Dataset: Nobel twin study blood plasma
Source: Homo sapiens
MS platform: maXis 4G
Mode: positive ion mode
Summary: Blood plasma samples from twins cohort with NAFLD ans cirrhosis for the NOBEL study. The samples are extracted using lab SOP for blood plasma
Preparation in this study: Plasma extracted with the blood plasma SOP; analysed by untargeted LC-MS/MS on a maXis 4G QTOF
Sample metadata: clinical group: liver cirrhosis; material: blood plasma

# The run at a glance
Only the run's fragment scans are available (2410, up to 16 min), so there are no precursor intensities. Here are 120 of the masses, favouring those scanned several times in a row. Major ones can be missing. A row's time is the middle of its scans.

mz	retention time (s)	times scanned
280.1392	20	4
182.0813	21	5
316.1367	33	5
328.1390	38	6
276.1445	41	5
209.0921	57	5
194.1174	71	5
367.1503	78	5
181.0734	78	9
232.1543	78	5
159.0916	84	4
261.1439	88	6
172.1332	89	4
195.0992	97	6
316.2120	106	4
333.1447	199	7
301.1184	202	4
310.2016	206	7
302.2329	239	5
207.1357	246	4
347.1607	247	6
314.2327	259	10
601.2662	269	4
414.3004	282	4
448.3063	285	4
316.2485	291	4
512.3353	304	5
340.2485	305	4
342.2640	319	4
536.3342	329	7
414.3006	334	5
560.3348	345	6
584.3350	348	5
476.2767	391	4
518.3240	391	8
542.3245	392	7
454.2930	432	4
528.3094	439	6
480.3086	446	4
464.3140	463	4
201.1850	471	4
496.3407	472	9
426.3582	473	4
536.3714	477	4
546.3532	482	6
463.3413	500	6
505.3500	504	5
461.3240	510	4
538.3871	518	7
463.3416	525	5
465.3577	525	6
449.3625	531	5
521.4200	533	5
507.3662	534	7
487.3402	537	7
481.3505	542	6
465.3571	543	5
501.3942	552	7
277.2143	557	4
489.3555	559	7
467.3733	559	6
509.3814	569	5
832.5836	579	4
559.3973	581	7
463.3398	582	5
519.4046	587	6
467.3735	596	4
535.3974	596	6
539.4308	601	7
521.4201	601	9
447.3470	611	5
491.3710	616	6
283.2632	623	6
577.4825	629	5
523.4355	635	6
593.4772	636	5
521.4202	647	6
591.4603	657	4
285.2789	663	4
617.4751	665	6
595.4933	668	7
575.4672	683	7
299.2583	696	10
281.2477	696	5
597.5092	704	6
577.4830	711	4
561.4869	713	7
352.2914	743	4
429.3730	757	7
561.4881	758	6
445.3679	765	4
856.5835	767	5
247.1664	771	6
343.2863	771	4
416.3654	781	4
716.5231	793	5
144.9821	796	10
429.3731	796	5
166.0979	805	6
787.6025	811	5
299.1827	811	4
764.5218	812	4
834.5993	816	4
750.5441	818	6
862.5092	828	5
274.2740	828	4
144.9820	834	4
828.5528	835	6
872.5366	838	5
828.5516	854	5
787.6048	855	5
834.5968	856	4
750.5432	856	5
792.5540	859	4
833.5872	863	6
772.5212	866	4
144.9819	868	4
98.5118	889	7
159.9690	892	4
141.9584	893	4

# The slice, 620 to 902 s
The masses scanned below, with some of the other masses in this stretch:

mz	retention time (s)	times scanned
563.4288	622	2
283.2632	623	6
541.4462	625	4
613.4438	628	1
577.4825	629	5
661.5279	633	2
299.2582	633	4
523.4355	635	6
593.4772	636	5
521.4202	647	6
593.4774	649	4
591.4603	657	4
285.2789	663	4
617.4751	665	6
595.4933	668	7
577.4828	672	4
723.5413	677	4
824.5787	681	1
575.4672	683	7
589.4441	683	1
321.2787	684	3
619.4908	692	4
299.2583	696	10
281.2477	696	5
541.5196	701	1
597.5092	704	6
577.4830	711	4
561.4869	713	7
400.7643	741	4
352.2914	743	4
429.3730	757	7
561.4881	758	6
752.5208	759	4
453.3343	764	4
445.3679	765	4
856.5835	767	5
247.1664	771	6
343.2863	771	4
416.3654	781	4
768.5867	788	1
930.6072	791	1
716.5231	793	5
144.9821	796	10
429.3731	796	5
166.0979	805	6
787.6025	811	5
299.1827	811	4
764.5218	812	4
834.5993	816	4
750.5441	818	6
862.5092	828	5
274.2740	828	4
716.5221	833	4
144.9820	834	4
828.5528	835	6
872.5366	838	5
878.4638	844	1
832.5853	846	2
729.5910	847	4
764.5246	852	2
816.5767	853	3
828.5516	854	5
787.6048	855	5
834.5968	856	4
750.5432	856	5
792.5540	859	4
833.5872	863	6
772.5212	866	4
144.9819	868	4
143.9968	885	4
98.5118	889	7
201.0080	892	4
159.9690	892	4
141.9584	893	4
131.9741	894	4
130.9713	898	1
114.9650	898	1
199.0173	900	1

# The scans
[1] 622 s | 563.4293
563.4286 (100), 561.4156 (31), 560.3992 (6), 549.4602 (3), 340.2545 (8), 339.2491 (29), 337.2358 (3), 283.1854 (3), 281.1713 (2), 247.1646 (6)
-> Ion formula probably C32H60NaO6+. Another ion of the same compound would help confirm this.

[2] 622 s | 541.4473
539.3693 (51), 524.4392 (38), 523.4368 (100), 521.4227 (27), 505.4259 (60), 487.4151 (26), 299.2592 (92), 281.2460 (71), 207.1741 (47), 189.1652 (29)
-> Ion formula probably C32H61O6+.

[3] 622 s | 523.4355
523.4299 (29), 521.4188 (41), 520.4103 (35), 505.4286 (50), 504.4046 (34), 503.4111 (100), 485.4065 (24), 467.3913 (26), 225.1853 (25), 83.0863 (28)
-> Ion formula probably C32H59O5+.

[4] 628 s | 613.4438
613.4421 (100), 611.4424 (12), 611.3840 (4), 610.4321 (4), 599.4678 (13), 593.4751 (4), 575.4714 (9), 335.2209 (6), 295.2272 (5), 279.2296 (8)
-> Ion formula probably C36H62NaO6+. A better scan would help confirm this.

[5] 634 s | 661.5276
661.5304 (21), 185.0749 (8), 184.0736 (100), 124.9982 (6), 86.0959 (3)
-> C36H74N2O6P+; most likely C36H73N2O6P as [M+H]+. No structure assigned.
Assigned peaks: 124.9982: C4HN2O3+; 184.0736: C5H15NO4P+; 661.5304: C36H74N2O6P+ precursor

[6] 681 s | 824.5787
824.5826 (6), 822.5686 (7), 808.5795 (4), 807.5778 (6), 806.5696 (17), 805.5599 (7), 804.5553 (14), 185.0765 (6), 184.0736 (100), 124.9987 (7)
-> Likely the lipid PC 38:5;O (C46H82NO9P, [M+H]+).
Assigned peaks: 124.9987: C2H6O4P+; 184.0736: C5H15NO4P+; 806.5696: C46H81NO8P+ (H2O lost); 824.5826: C46H83NO9P+ precursor

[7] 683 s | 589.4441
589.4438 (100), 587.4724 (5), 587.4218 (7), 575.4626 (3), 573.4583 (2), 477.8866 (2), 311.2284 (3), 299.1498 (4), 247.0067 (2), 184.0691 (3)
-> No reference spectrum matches. Formula: undetermined.

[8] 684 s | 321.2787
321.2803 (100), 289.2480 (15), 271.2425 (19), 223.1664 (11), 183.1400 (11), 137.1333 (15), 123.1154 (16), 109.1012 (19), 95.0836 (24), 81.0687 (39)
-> Composition C21H37O2+; not identified further.

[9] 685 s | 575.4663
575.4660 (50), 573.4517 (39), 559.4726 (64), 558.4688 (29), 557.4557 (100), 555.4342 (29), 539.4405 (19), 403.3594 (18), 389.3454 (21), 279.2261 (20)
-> Composition C36H63O5+; not identified further. A better scan would help confirm this.

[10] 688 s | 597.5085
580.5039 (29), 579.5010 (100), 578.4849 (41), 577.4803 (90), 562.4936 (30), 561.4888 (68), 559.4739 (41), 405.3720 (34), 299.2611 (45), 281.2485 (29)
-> C36H69O6+; most likely C36H68O6 as [M+H]+. No structure assigned.

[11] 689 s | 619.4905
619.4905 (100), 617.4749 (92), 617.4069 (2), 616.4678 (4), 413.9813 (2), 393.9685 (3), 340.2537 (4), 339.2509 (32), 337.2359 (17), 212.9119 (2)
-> Ion formula probably C36H68NaO6+. A better scan would help confirm this.

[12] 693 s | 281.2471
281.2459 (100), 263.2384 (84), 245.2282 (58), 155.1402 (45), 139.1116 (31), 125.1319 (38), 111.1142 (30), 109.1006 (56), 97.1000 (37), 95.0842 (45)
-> Composition C18H33O2+; not identified further.

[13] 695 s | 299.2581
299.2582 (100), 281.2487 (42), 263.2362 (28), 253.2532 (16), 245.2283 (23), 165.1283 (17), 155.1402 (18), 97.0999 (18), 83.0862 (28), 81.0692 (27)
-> Composition C18H35O3+; not identified further. A better scan would help confirm this.

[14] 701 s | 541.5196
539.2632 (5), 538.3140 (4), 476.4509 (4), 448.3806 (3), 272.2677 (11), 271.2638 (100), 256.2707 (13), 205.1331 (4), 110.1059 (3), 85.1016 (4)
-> Composition C34H69O4+; not identified further.
Assigned peaks: 271.2638: C17H35O2+

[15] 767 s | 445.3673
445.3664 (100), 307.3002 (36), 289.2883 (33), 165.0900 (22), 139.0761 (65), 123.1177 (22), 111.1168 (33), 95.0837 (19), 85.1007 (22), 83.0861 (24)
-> Composition C29H49O3+; not identified further.
Assigned peaks: 83.0861: C6H11+; 85.1007: C6H13+; 111.1168: C8H15+; 139.0761: C8H11O2+; 165.0900: C10H13O2+; 289.2883: C21H37+; 307.3002: C21H39O+; 445.3664: C29H49O3+ precursor

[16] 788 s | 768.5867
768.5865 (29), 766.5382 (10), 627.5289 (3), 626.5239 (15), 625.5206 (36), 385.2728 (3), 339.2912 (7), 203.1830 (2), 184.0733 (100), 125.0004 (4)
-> Likely the lipid PC O-36:4 (C44H82NO7P, [M+H]+).
Assigned peaks: 125.0004: C2H6O4P+; 184.0733: C5H15NO4P+; 625.5206: C41H69O4+; 768.5865: C44H83NO7P+ precursor

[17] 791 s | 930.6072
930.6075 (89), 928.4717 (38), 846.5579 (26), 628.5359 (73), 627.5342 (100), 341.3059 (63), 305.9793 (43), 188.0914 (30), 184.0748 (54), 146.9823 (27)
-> C49H89NO13P+; most likely C49H88NO13P as [M+H]+. No structure assigned.
Assigned peaks: 184.0748: C12H10NO+; 188.0914: C8H14NO4+; 341.3059: C21H41O3+; 627.5342: C41H71O4+; 846.5579: C45H83O12P+•; 930.6075: C49H89NO13P+ precursor
Candidates for C49H88NO13P [M+H]+, with the chance of each: CCCCCC=CCC=CCC=CCC=CCCCC(=O)OC(COC(=O)CCCCCCCCCCCCCCCCC)COP(=O)(O)OCCNCC1(O)OCC(O)C(O)C1O (0.28); none of these (0.72)

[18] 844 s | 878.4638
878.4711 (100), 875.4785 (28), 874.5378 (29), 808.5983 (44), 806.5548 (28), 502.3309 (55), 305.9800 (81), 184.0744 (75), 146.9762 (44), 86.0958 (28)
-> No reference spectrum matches. Formula: undetermined. Low-mass fragments fit 86.0958 C5H12N+.

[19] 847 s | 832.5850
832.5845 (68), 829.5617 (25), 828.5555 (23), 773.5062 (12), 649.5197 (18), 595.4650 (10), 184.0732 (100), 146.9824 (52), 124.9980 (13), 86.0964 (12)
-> [M+H]+ of PC 40:7, C48H82NO8P.
Assigned peaks: 86.0964: C5H12N+; 184.0732: C5H15NO4P+; 649.5197: C43H69O4+; 832.5845: C48H83NO8P+ precursor

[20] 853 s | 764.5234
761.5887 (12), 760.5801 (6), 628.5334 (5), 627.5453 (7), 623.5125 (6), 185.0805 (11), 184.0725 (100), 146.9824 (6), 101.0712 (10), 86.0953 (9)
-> Ion formula probably C43H75NO8P+.
Assigned peaks: 184.0725: C5H15NO4P+; 185.0805: C9H13O4+

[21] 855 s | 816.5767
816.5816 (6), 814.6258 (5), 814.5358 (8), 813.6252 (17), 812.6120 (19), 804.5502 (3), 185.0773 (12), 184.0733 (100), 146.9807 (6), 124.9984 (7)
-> A weak lead: PC 36:3;O2, C44H82NO10P, [M+H]+.
Assigned peaks: 184.0733: C5H15NO4P+; 816.5816: C44H83NO10P+ precursor

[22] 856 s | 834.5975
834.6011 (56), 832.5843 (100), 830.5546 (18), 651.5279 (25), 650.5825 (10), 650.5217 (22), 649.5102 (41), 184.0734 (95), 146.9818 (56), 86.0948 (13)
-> Composition C48H85NO8P+; not identified further.

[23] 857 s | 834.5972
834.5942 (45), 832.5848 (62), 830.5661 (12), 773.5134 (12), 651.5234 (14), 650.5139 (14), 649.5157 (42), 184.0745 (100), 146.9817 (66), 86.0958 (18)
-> Composition C48H85NO8P+; not identified further.

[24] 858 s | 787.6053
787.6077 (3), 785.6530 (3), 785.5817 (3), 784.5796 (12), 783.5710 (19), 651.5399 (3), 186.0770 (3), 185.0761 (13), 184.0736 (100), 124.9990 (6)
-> Composition C44H85NO8P+; not identified further. Likely class: Glycerophospholipids. What was isolated is the M+1 isotope of that ion.

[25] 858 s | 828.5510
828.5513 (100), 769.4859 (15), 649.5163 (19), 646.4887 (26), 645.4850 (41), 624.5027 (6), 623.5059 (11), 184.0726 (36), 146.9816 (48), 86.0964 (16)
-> A weak lead: PC 38:6, C46H80NO8P, [M+Na]+.
Assigned peaks: 86.0964: C5H12N+; 146.9816: C2H5NaO4P+; 623.5059: C44H65NO+•; 828.5513: C46H80NNaO8P+ precursor

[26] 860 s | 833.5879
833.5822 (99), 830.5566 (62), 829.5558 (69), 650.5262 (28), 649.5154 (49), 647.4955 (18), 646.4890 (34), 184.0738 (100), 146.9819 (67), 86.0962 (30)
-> Composition C48H83NO8P+; not identified further. What was isolated is the M+1 isotope of that ion.

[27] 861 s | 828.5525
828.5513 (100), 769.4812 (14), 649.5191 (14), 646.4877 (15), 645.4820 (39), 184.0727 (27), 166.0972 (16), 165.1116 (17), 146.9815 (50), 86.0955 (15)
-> Likely the lipid PC O-38:7;O (C46H80NO8P, [M+Na]+).
Assigned peaks: 86.0955: C5H12N+; 146.9815: C2H5NaO4P+; 165.1116: C7H17O4+; 645.4820: C34H71NaO7P+; 649.5191: C43H69O4+; 828.5513: C46H80NNaO8P+ precursor

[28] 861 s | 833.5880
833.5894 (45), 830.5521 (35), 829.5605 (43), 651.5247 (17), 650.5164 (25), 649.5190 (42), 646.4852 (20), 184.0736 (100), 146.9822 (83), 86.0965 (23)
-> Ion formula probably C48H83NO8P+. What was isolated is the M+1 isotope of that ion.

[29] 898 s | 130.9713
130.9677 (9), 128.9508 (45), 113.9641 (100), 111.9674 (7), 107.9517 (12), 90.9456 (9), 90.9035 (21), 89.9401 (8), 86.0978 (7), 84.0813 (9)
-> Likely inorganic or metal-containing ion.

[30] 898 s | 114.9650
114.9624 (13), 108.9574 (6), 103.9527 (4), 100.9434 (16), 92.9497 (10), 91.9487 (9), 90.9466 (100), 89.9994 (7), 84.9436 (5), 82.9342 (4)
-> Likely inorganic or metal-containing ion.

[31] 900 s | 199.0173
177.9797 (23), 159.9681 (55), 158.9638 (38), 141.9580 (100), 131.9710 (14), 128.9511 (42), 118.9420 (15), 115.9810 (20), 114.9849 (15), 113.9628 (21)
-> Likely inorganic or metal-containing ion.

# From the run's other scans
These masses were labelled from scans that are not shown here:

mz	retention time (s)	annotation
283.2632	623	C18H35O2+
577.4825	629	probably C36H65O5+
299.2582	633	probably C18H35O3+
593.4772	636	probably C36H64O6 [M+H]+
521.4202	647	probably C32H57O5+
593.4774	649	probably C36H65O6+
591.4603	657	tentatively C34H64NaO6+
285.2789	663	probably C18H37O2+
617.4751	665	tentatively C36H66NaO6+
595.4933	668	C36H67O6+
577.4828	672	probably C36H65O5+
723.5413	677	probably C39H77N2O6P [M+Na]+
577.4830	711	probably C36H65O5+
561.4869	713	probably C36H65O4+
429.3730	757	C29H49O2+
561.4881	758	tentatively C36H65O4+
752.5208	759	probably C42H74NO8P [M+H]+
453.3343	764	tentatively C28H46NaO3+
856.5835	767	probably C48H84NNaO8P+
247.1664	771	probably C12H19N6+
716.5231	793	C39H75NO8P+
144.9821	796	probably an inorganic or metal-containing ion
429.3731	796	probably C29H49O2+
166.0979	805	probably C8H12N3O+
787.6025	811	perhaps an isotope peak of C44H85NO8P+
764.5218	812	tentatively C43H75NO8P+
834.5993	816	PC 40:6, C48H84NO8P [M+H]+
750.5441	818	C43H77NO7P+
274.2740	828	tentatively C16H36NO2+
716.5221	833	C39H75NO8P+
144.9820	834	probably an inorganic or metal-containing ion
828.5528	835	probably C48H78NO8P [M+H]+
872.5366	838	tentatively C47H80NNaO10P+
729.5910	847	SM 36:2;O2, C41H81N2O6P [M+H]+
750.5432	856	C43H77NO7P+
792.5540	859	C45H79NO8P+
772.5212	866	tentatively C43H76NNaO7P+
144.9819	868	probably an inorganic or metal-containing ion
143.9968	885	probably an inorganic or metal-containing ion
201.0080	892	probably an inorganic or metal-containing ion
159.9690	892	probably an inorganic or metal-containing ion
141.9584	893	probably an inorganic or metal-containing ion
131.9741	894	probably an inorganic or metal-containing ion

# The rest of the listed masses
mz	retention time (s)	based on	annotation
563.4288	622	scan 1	tentatively C32H60NaO6+
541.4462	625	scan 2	tentatively C32H61O6+
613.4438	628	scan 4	tentatively C36H62NaO6+
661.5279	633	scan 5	probably C36H73N2O6P [M+H]+
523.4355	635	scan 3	tentatively C32H59O5+
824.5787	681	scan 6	likely PC 38:5;O, C46H82NO9P [M+H]+
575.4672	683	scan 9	probably C36H63O5+
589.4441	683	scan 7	unknown
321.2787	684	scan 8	probably C21H37O2+
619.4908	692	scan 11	tentatively C36H68NaO6+
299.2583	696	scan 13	probably C18H35O3+
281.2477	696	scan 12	probably C18H33O2+
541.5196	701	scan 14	C34H69O4+
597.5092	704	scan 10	probably C36H68O6 [M+H]+
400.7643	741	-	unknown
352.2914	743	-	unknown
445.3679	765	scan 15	C29H49O3+
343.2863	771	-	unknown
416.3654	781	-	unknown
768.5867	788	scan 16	likely PC O-36:4, C44H82NO7P [M+H]+
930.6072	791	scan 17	probably C49H88NO13P [M+H]+
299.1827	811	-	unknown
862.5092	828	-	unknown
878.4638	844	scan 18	unknown
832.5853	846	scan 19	PC 40:7, C48H82NO8P [M+H]+
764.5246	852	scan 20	tentatively C43H75NO8P+
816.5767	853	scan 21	tentatively PC 36:3;O2, C44H82NO10P [M+H]+
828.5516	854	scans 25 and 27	likely PC O-38:7;O, C46H80NO8P [M+Na]+
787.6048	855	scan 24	perhaps an isotope peak of C44H85NO8P+
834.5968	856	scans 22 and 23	probably C48H85NO8P+
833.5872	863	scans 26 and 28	perhaps an isotope peak of C48H83NO8P+
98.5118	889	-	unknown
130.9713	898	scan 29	probably an inorganic or metal-containing ion
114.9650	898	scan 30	probably an inorganic or metal-containing ion
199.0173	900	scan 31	probably an inorganic or metal-containing ion